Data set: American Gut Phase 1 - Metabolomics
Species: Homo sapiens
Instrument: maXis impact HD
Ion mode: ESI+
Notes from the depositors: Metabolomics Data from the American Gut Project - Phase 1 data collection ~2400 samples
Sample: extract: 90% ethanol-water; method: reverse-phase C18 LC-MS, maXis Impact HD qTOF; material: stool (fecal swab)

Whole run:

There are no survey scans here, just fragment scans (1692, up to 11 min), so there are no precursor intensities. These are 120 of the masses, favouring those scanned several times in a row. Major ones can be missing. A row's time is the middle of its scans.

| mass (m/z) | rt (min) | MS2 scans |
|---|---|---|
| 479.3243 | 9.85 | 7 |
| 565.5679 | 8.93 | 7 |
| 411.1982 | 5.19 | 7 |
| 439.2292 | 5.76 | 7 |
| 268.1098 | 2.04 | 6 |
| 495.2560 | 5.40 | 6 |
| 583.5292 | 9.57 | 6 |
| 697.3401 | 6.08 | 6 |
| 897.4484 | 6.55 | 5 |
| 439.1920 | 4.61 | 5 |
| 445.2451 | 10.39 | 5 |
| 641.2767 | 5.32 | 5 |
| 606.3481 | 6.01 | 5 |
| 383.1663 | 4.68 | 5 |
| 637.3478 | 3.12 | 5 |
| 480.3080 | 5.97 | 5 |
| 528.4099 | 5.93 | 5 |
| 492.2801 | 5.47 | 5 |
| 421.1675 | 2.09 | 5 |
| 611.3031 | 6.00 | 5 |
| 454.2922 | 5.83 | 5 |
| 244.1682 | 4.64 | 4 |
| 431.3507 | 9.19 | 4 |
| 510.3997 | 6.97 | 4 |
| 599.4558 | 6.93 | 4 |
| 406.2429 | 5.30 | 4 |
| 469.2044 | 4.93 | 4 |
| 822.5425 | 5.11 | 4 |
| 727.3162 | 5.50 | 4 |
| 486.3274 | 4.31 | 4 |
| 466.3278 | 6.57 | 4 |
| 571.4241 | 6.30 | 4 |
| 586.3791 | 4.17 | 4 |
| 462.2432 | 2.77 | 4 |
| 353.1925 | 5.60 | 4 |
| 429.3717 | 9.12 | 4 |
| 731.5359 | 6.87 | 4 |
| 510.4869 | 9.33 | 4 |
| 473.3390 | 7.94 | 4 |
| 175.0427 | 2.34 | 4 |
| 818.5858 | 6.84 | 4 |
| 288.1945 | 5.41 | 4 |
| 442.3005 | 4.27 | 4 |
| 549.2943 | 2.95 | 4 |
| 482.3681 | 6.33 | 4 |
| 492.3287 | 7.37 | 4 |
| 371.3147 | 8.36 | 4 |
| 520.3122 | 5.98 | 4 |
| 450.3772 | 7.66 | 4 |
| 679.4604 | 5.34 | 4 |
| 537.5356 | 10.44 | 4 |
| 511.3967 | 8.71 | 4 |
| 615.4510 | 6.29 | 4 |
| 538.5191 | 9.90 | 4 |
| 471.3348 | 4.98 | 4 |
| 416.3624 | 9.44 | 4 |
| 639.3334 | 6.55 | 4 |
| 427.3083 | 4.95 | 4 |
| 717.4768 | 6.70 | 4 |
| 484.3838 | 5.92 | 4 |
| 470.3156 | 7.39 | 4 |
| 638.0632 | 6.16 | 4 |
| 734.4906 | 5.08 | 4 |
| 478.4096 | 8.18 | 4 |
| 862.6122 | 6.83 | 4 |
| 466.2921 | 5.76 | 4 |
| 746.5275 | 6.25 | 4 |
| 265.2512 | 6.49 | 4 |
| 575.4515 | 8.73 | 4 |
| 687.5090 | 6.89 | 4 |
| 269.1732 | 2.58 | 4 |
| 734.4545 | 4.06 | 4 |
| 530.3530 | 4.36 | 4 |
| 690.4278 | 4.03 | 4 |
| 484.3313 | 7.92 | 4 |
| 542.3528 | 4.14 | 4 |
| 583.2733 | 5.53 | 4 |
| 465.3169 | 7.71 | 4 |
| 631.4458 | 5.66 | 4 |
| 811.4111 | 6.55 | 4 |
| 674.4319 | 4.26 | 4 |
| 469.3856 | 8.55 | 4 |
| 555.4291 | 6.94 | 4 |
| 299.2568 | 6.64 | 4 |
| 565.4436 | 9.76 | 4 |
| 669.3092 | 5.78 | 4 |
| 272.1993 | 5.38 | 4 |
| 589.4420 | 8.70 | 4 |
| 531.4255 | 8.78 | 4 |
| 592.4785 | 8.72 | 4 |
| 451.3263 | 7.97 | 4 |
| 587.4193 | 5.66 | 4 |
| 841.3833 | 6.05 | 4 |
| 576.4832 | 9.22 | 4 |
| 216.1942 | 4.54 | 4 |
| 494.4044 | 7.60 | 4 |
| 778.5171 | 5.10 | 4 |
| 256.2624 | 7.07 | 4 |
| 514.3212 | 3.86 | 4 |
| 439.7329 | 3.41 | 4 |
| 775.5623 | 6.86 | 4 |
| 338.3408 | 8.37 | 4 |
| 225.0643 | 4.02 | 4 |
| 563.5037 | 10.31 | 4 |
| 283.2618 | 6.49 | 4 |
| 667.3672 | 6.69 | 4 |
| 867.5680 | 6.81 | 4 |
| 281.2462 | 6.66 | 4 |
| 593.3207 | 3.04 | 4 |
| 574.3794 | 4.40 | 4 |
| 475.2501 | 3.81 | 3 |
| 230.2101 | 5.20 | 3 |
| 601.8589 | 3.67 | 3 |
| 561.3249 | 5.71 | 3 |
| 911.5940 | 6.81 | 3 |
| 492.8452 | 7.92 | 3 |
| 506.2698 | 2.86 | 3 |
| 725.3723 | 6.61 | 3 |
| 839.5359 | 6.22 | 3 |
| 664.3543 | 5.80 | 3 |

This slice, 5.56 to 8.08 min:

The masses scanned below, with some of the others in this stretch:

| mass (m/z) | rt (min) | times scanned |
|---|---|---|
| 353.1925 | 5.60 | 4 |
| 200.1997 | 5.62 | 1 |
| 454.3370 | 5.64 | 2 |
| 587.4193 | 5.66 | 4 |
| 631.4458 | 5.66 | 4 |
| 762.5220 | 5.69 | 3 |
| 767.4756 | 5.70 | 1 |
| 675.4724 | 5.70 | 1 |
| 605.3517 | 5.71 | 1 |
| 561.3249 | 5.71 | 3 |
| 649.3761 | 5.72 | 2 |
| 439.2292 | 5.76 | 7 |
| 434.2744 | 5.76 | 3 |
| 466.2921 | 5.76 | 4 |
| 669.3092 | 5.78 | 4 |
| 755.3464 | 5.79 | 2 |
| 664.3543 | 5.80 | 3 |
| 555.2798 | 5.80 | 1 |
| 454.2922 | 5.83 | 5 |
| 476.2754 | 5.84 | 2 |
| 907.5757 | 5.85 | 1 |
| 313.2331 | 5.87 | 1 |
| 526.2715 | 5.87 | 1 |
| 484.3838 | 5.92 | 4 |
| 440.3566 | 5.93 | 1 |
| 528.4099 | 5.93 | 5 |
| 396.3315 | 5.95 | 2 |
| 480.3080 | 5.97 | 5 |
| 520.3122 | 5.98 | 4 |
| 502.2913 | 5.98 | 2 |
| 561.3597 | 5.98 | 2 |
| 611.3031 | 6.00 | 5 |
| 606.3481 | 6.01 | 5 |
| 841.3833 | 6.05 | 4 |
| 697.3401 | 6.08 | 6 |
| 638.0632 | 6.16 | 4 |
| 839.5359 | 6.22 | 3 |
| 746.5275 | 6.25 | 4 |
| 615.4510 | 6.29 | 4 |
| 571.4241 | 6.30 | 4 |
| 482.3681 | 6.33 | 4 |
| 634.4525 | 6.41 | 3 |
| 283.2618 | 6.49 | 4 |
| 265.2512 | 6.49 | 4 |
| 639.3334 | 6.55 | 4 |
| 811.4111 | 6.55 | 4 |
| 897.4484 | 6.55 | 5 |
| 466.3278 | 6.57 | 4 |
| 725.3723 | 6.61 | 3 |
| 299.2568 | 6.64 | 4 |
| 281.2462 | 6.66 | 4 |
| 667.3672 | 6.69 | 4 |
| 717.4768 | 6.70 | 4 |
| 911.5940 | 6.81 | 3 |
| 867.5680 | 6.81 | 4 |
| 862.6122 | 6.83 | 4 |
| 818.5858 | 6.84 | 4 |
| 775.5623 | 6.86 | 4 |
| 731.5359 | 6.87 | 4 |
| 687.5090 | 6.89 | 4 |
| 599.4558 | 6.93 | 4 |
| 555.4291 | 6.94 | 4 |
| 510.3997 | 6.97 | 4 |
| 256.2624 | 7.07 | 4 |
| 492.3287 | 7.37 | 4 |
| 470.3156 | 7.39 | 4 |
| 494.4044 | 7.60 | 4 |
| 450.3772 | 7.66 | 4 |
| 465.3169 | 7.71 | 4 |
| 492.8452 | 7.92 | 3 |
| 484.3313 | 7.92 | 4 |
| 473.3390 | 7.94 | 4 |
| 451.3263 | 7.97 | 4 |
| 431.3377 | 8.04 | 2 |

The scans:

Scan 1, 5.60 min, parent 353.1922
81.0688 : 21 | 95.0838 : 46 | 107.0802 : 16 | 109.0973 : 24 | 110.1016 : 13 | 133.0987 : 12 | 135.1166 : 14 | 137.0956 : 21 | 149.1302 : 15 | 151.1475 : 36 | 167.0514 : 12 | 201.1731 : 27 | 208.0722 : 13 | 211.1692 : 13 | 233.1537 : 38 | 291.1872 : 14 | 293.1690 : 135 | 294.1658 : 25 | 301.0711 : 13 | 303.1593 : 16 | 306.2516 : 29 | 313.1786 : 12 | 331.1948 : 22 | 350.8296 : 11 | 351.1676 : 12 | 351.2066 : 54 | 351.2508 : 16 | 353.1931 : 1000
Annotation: Best ion formula, uncertain: C17H30NaO6+. A better scan would help confirm this.

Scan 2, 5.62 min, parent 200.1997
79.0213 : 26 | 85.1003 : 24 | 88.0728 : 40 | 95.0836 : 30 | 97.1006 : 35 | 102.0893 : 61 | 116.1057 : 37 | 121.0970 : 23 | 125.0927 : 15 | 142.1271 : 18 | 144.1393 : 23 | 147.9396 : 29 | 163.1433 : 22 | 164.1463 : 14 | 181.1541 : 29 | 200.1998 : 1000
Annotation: The ion is C12H26NO+. A better scan would help confirm this.

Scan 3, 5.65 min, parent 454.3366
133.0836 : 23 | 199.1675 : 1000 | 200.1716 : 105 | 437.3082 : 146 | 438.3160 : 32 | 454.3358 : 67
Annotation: Precursor loses NH3 to 437.3082. Best ion formula, uncertain: C22H48NO8+. The call may need more than this one scan.

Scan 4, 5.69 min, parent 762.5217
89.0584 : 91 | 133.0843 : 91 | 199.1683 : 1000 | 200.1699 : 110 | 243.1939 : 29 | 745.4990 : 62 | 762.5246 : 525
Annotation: Likely CCCCCCCCCC(=O)OCCOCCOCCOCCOCCOCCOCCOCCOCCOCCOCCOCCOCCO (C36H72O15, [M+NH4]+). Likely class: Fatty Acyls.
Structure candidates for C36H72O15 [M+NH4]+, most likely first: CCCCCCCCCC(=O)OCCOCCOCCOCCOCCOCCOCCOCCOCCOCCOCCOCCOCCO, p=73% | not listed, p=27%

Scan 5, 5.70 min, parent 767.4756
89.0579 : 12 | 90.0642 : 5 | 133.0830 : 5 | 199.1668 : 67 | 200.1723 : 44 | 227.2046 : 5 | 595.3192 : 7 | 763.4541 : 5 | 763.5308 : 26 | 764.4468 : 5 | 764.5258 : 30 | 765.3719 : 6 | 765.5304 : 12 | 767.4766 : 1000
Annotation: Appears at about the same time as scan 4, and together they fit one molecule, C36H72O15, as [M+NH4]+ there and [M+Na]+ here. That would make the ion C36H72NaO15+.

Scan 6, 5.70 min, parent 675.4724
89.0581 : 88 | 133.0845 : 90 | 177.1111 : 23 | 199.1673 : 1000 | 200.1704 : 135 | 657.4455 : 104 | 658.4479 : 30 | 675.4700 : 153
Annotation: Best ion formula, uncertain: C32H68NO13+. What was isolated is the M+1 isotope of that ion.

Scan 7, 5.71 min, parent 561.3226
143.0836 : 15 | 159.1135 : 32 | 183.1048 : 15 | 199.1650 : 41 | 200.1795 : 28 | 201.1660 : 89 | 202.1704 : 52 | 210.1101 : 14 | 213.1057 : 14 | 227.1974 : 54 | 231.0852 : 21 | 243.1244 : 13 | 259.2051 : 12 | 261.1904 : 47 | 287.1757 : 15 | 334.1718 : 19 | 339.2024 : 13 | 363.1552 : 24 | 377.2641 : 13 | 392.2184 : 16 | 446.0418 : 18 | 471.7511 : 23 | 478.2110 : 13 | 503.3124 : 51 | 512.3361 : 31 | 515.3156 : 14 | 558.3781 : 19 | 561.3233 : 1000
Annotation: Precursor loses CH2O2 to 515.3156. Best ion formula, uncertain: C26H50NaO11+. A better scan would help confirm this.

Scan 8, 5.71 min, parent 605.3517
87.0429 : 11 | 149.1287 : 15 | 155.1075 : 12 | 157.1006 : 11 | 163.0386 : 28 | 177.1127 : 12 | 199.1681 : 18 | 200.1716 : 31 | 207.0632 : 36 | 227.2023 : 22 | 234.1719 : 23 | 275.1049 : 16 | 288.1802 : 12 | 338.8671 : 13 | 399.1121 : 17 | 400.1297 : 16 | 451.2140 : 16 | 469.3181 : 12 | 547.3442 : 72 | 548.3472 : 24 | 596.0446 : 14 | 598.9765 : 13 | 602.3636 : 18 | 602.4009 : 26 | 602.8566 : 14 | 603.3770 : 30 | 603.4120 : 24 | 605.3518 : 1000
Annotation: The ion is C28H54NaO12+. A better scan would help confirm this.

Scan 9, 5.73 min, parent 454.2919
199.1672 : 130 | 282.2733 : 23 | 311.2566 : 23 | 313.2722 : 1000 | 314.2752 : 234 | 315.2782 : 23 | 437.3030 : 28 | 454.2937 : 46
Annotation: Fragments are those of a lysophosphatidylethanolamine. Mass fits LPE 16:0, C21H44NO7P, as [M+H]+.

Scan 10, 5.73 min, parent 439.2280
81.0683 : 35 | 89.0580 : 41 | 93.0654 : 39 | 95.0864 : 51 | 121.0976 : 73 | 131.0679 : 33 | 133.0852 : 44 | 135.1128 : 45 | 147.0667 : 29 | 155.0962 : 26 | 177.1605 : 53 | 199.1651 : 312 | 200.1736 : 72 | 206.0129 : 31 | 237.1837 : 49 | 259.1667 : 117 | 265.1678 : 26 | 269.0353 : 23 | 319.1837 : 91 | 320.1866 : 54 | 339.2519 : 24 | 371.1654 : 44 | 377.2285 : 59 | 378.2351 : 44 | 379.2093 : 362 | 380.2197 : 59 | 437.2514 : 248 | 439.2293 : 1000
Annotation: Precursor loses C5H8 to 371.1654. Ion C21H36NaO8+, likely [M+Na]+ of C21H36O8; structure open.

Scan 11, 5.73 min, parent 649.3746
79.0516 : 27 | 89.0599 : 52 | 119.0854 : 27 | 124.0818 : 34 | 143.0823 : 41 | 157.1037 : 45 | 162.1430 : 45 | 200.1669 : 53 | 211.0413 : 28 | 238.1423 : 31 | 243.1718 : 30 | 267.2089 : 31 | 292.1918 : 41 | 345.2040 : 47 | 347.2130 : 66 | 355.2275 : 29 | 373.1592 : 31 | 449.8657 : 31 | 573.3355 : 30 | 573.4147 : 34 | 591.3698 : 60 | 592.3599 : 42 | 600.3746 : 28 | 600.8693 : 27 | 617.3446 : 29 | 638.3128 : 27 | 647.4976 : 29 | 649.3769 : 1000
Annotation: Precursor loses CH4O to 617.3446. Best ion formula, uncertain: C30H58NaO13+. A better scan would help confirm this.

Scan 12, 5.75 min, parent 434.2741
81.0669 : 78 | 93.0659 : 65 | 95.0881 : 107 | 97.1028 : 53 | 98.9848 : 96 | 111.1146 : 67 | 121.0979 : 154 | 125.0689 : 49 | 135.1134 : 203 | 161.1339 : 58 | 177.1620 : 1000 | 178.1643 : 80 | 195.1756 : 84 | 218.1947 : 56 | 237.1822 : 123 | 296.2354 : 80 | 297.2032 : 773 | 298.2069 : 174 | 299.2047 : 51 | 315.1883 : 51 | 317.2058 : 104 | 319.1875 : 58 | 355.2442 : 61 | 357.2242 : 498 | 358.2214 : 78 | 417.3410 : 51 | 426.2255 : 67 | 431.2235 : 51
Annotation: Elutes with scan 10, and together they fit one molecule, C21H36O8, as [M+Na]+ there and [M+NH4]+ here. So this ion is probably C21H40NO8+.

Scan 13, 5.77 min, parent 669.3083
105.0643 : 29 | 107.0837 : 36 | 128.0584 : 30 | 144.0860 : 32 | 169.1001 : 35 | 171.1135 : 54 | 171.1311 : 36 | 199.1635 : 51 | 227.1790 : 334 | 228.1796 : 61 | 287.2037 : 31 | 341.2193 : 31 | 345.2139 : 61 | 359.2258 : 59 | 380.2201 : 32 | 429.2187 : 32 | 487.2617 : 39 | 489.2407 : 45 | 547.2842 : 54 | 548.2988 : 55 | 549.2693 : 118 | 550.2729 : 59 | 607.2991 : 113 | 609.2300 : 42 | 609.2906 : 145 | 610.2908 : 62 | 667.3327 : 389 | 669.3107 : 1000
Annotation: Best ion formula, uncertain: C31H50NaO14+. A better scan would help confirm this.

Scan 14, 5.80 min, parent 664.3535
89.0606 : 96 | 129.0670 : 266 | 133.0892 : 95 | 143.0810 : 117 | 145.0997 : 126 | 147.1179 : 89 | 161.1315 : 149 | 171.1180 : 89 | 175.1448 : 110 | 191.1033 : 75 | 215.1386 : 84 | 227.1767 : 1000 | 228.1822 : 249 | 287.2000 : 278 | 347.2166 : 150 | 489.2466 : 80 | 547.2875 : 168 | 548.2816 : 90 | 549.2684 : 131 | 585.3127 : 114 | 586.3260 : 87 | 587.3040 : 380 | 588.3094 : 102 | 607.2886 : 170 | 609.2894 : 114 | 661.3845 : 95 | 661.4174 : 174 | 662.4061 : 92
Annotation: Best ion formula, uncertain: C31H54NO14+. Another ion of the same compound would help confirm this. Some main peaks are unassigned, so the spectrum may be mixed.

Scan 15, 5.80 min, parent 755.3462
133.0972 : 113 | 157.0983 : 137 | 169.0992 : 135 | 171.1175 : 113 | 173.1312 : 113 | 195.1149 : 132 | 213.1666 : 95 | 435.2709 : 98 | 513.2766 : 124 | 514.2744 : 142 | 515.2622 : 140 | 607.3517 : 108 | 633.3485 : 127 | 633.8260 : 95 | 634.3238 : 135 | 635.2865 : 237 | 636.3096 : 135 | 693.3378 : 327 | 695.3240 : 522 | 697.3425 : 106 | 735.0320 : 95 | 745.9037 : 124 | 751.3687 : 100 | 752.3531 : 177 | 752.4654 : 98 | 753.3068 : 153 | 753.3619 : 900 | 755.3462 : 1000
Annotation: Precursor loses C2H4O2 to 695.3240. Fragments with one fitting formula: 171.1175 C13H15+. Formula: undetermined. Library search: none.

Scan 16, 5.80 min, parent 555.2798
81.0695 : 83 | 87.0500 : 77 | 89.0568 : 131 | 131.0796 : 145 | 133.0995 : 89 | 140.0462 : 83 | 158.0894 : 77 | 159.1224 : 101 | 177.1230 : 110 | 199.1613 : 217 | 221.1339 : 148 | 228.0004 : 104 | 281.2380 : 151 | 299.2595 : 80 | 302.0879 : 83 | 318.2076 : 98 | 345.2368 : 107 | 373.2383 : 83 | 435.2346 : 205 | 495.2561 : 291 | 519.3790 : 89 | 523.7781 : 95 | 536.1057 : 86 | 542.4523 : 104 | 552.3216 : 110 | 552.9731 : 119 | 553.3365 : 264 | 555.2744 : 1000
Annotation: Precursor loses C2H4O2 to 495.2561. Fragments with one fitting formula: 81.0695 C6H9+. Formula: undetermined. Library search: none.

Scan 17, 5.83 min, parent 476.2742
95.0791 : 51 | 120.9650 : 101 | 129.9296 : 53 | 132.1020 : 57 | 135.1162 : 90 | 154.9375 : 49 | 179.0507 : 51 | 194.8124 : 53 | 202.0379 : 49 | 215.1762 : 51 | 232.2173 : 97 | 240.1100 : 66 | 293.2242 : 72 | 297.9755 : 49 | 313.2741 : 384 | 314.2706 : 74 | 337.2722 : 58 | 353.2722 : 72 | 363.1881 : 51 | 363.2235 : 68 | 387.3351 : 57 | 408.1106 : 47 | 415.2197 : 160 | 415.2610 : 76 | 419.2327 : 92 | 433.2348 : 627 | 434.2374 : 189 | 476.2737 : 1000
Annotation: Comes out with scan 9, and the two masses fit one molecule, C21H44NO7P, as [M+H]+ there and [M+Na]+ here. That would make the ion C21H44NNaO7P+.

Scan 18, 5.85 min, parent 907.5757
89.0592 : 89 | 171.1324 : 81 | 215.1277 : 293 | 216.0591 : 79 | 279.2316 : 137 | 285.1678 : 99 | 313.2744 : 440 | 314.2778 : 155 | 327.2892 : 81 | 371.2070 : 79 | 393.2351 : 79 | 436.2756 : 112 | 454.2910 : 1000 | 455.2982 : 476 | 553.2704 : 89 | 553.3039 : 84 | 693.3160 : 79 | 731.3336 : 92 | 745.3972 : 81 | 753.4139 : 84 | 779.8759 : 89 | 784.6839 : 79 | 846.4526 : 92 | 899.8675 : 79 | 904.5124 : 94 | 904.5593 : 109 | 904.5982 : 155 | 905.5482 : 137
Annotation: Comes out with scan 9, and together they fit one molecule, C21H44NO7P, as [M+H]+ there and [2M+H]+ here. So this ion is probably C42H89N2O14P2+.

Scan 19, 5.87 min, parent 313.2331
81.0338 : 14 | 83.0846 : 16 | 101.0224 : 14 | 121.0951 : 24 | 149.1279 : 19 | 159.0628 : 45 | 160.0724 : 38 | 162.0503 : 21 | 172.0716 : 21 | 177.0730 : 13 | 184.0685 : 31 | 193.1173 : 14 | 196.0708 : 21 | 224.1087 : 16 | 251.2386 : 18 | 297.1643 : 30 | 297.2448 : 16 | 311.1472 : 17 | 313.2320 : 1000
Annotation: Best ion formula, uncertain: C16H34NaO4+. Another ion of the same compound would help confirm this.

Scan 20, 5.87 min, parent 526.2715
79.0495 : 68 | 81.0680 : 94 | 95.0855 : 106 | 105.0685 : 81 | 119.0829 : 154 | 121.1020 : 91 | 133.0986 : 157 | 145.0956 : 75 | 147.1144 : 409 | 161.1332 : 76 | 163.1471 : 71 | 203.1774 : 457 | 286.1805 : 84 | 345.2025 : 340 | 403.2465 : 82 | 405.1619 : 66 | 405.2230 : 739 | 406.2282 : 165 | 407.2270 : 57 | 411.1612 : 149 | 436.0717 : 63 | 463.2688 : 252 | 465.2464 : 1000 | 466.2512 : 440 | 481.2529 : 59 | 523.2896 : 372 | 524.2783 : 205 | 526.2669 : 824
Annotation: Fragments with one fitting formula: 163.1471 C12H19+, 95.0855 C7H11+. Formula: undetermined. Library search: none.

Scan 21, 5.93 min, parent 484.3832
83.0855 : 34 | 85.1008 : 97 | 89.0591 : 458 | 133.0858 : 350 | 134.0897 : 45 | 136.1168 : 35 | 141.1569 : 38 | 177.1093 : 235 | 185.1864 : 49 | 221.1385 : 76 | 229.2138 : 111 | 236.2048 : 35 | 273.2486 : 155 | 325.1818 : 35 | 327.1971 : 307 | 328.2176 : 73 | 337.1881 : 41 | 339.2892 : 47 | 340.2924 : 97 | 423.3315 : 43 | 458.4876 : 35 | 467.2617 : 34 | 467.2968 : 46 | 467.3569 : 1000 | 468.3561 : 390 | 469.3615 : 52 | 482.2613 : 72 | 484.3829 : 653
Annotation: Precursor loses NH3 to 467.3569. Best ion formula, uncertain: C24H54NO8+. A better scan would help confirm this.
Structure candidates for C24H50O8 [M+NH4]+, most likely first: CCCCCCCCCCOCCOCCOCCOCCOCCOCCOCCO, p=27% | CCCCCCCCCCC(O)COCCOCCOCCOCCOCCOCCO, p=4% | not listed, p=69%

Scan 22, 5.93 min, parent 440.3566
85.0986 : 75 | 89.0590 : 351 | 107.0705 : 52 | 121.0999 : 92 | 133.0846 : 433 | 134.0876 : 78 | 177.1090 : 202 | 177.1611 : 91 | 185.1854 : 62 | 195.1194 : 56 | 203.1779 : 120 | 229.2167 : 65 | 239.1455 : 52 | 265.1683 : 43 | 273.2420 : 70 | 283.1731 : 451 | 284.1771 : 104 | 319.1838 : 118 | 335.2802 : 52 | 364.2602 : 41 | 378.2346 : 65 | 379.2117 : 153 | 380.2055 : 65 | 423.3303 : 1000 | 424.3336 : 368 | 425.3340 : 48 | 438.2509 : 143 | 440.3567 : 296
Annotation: Precursor loses NH3 to 423.3303. Ion C22H50NO7+, likely [M+NH4]+ of C22H46O7; structure open. Likely class: Organooxygen compounds. A better scan would help confirm this.
Structure candidates for C22H46O7 [M+NH4]+, most likely first: CCCCCCCCCCOCCOCCOCCOCCOCCOCCO, p=37% | CCCCCCCCC(C)OCCOCCOCCOCCOCCOCCO (in silico), p=4% | CCCCCC(CCC)COCCOCCOCCOCCOCCOCCO, p=4% | not listed, p=55%

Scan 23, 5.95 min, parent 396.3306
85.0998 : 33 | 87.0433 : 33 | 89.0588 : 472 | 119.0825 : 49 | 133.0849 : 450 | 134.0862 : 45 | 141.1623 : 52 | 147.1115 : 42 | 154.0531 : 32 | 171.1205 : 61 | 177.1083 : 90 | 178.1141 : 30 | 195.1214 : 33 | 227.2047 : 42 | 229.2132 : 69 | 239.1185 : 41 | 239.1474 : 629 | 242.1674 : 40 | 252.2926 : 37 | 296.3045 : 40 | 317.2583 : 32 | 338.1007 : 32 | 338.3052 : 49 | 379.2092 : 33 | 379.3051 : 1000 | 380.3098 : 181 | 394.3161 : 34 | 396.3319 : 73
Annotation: Precursor loses NH3 to 379.3051. Tentatively 2-[2-[2-[2-(2-decoxyethoxy)ethoxy]ethoxy]ethoxy]ethanol, CCCCCCCCCCOCCOCCOCCOCCOCCO or a related isomer (C20H42O6, [M+NH4]+). Likely class: Organooxygen compounds. A better scan would help confirm this.

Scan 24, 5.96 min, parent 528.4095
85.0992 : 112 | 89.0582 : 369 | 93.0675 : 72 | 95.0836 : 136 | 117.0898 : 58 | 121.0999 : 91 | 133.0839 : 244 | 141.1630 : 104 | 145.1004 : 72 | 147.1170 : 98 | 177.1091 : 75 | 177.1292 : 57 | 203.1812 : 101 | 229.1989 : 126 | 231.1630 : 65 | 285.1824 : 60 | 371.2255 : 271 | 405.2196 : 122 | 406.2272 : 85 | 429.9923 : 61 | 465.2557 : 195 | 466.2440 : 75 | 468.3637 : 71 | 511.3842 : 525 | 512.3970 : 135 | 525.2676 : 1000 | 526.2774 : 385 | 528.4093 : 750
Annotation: Precursor loses NH3 to 511.3842. Peaks explained: 511.3842 C26H55O9+, 371.2255 C16H35O9+. The ion is C26H58NO9+.

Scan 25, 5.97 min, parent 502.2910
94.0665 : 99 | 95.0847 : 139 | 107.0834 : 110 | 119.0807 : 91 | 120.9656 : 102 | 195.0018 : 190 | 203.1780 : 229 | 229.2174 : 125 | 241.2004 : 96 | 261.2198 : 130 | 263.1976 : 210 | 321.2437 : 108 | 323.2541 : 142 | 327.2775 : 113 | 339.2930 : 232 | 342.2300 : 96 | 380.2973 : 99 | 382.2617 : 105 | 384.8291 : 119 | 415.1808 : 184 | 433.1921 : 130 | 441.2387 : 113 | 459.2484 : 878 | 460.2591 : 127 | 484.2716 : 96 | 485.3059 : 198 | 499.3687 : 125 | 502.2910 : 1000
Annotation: Tentatively the lipid LPE 18:1 (C23H46NO7P, [M+Na]+).

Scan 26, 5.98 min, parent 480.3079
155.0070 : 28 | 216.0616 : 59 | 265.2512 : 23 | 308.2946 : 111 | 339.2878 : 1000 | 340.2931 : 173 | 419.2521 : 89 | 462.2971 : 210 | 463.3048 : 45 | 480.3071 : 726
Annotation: Comes out with scan 25, and together they fit one molecule, C23H46NO7P, as [M+Na]+ there and [M+H]+ here. lysophosphatidylethanolamine; LPE 18:1; C23H46NO7P; [M+H]+.

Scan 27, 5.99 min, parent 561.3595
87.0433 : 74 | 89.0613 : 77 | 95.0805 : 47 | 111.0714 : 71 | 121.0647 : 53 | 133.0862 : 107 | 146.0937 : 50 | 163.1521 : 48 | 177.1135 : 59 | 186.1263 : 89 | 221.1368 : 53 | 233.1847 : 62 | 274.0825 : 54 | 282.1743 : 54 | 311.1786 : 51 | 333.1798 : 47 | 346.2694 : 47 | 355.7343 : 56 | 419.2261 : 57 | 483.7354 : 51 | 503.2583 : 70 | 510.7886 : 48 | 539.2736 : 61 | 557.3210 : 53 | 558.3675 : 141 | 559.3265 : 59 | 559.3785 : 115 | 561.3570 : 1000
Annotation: Best ion formula, uncertain: C27H54NaO10+. Another ion of the same compound would help confirm this.

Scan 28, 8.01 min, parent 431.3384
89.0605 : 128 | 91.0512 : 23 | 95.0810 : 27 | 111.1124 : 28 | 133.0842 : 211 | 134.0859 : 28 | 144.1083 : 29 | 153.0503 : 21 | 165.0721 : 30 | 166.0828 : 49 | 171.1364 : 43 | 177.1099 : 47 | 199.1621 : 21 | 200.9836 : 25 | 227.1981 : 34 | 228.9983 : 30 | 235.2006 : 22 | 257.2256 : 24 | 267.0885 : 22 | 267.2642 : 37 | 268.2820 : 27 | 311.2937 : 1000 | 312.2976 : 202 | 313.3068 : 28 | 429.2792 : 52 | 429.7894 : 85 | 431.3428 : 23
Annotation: Best ion formula, uncertain: C24H47O6+. A better scan would help confirm this.

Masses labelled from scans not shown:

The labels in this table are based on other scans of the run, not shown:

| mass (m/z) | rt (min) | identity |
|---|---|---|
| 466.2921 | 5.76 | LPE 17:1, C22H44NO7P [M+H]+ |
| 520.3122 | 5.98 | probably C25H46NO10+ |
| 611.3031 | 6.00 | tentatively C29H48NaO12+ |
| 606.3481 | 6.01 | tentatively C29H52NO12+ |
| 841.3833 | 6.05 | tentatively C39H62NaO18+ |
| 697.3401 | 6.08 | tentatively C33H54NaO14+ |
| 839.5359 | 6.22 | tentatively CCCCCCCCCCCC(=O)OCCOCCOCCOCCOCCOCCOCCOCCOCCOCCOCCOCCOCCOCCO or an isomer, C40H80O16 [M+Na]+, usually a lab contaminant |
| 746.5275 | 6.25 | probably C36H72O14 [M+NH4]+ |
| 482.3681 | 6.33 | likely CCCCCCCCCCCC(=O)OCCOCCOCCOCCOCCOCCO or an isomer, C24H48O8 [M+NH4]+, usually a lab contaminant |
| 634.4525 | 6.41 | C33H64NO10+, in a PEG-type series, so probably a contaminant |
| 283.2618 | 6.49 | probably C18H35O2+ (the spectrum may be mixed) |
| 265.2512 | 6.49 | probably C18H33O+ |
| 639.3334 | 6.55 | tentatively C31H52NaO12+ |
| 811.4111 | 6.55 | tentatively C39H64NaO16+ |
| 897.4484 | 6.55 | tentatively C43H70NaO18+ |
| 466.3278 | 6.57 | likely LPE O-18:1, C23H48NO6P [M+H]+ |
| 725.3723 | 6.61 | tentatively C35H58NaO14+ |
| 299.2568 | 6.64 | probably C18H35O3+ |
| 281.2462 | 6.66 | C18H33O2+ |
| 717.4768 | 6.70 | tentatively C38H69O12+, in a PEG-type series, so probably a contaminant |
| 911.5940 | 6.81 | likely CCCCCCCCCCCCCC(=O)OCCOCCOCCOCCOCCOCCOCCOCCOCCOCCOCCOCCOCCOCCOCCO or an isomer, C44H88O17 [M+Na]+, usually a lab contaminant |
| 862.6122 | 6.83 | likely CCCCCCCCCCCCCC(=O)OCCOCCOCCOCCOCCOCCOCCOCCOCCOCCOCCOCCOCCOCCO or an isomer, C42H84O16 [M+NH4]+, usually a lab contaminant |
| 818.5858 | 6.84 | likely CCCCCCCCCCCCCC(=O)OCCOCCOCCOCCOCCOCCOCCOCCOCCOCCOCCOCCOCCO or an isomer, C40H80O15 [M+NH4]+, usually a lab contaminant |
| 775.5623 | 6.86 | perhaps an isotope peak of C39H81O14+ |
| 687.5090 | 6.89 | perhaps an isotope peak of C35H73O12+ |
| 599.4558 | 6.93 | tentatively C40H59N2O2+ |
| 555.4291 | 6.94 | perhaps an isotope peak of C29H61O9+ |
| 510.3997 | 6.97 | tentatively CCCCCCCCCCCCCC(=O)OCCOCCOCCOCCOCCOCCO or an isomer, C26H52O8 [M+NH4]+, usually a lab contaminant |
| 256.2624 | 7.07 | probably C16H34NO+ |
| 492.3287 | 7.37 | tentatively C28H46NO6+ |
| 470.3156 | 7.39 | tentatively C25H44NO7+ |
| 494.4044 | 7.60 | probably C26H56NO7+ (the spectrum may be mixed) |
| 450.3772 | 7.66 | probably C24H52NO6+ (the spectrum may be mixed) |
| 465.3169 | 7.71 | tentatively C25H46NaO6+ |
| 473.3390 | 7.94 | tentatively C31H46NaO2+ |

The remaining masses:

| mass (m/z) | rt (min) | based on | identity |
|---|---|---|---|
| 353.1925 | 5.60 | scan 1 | tentatively C17H30NaO6+ |
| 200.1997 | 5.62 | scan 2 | probably C12H26NO+ |
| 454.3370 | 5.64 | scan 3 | tentatively C22H48NO8+ |
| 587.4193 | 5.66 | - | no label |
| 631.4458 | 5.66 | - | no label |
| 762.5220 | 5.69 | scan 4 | likely CCCCCCCCCC(=O)OCCOCCOCCOCCOCCOCCOCCOCCOCCOCCOCCOCCOCCO, C36H72O15 [M+NH4]+, usually a lab contaminant |
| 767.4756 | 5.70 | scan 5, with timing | probably [M+Na]+ of the molecule that gives 762.5220 (C36H72O15), usually a lab contaminant |
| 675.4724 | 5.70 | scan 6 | perhaps an isotope peak of C32H68NO13+ |
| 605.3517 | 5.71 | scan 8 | probably C28H54NaO12+ |
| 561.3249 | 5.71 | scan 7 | tentatively C26H50NaO11+ |
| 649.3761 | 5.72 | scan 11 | tentatively C30H58NaO13+ |
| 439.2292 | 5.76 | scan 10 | probably C21H36O8 [M+Na]+ |
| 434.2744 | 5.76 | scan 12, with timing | probably [M+NH4]+ of the molecule that gives 439.2292 (C21H36O8) |
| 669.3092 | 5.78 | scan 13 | tentatively C31H50NaO14+ |
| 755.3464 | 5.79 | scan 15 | no label |
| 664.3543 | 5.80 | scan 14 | tentatively C31H54NO14+ (the spectrum may be mixed) |
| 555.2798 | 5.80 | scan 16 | no label |
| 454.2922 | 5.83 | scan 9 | LPE 16:0, C21H44NO7P [M+H]+ |
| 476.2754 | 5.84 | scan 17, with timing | probably [M+Na]+ of the molecule that gives 454.2922 (LPE 16:0) |
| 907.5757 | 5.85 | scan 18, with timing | probably [2M+H]+ of the molecule that gives 454.2922 (LPE 16:0) |
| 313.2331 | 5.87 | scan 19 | tentatively C16H34NaO4+ |
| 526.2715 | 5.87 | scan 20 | no label |
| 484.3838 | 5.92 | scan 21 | tentatively C24H54NO8+ |
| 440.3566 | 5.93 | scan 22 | probably C22H46O7 [M+NH4]+ |
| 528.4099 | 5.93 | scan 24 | probably C26H58NO9+ |
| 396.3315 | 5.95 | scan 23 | tentatively 2-[2-[2-[2-(2-decoxyethoxy)ethoxy]ethoxy]ethoxy]ethanol or an isomer, C20H42O6 [M+NH4]+, usually a lab contaminant |
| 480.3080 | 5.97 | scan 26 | LPE 18:1, C23H46NO7P [M+H]+ |
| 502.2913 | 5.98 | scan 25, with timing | probably [M+Na]+ of the molecule that gives 480.3080 (LPE 18:1) |
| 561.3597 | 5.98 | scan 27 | tentatively C27H54NaO10+ |
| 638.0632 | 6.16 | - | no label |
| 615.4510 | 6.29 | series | probably a PEG-type polymer or detergent, in a series with steps of C2H4O |
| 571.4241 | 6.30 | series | probably a PEG-type polymer or detergent, in a series with steps of C2H4O |
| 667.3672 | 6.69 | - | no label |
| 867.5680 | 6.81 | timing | probably [M+Na]+ of the molecule that gives 862.6122 (C42H84O16), usually a lab contaminant |
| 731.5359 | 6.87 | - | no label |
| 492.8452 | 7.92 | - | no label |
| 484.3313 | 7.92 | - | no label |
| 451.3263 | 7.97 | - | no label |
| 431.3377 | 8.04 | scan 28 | tentatively C24H47O6+ |

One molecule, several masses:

- At 5.69 min, 2 masses probably come from one molecule, likely CCCCCCCCCC(=O)OCCOCCOCCOCCOCCOCCOCCOCCOCCOCCOCCOCCOCCO (C36H72O15), usually a lab contaminant: 762.5220 [M+NH4]+ and 767.4756 [M+Na]+.
- At 5.76 min, 2 masses probably come from one molecule, C21H36O8: 439.2292 [M+Na]+ and 434.2744 [M+NH4]+.
- At 5.83 min, 3 masses probably come from one molecule, LPE 16:0 (C21H44NO7P): 454.2922 [M+H]+, 476.2754 [M+Na]+ and 907.5757 [2M+H]+.
- At 5.97 min, 2 masses probably come from one molecule, LPE 18:1 (C23H46NO7P): 480.3080 [M+H]+ and 502.2913 [M+Na]+.
- At 6.83 min, 2 masses probably come from one molecule, likely CCCCCCCCCCCCCC(=O)OCCOCCOCCOCCOCCOCCOCCOCCOCCOCCOCCOCCOCCOCCO or an isomer (C42H84O16), usually a lab contaminant: 862.6122 [M+NH4]+ and 867.5680 [M+Na]+.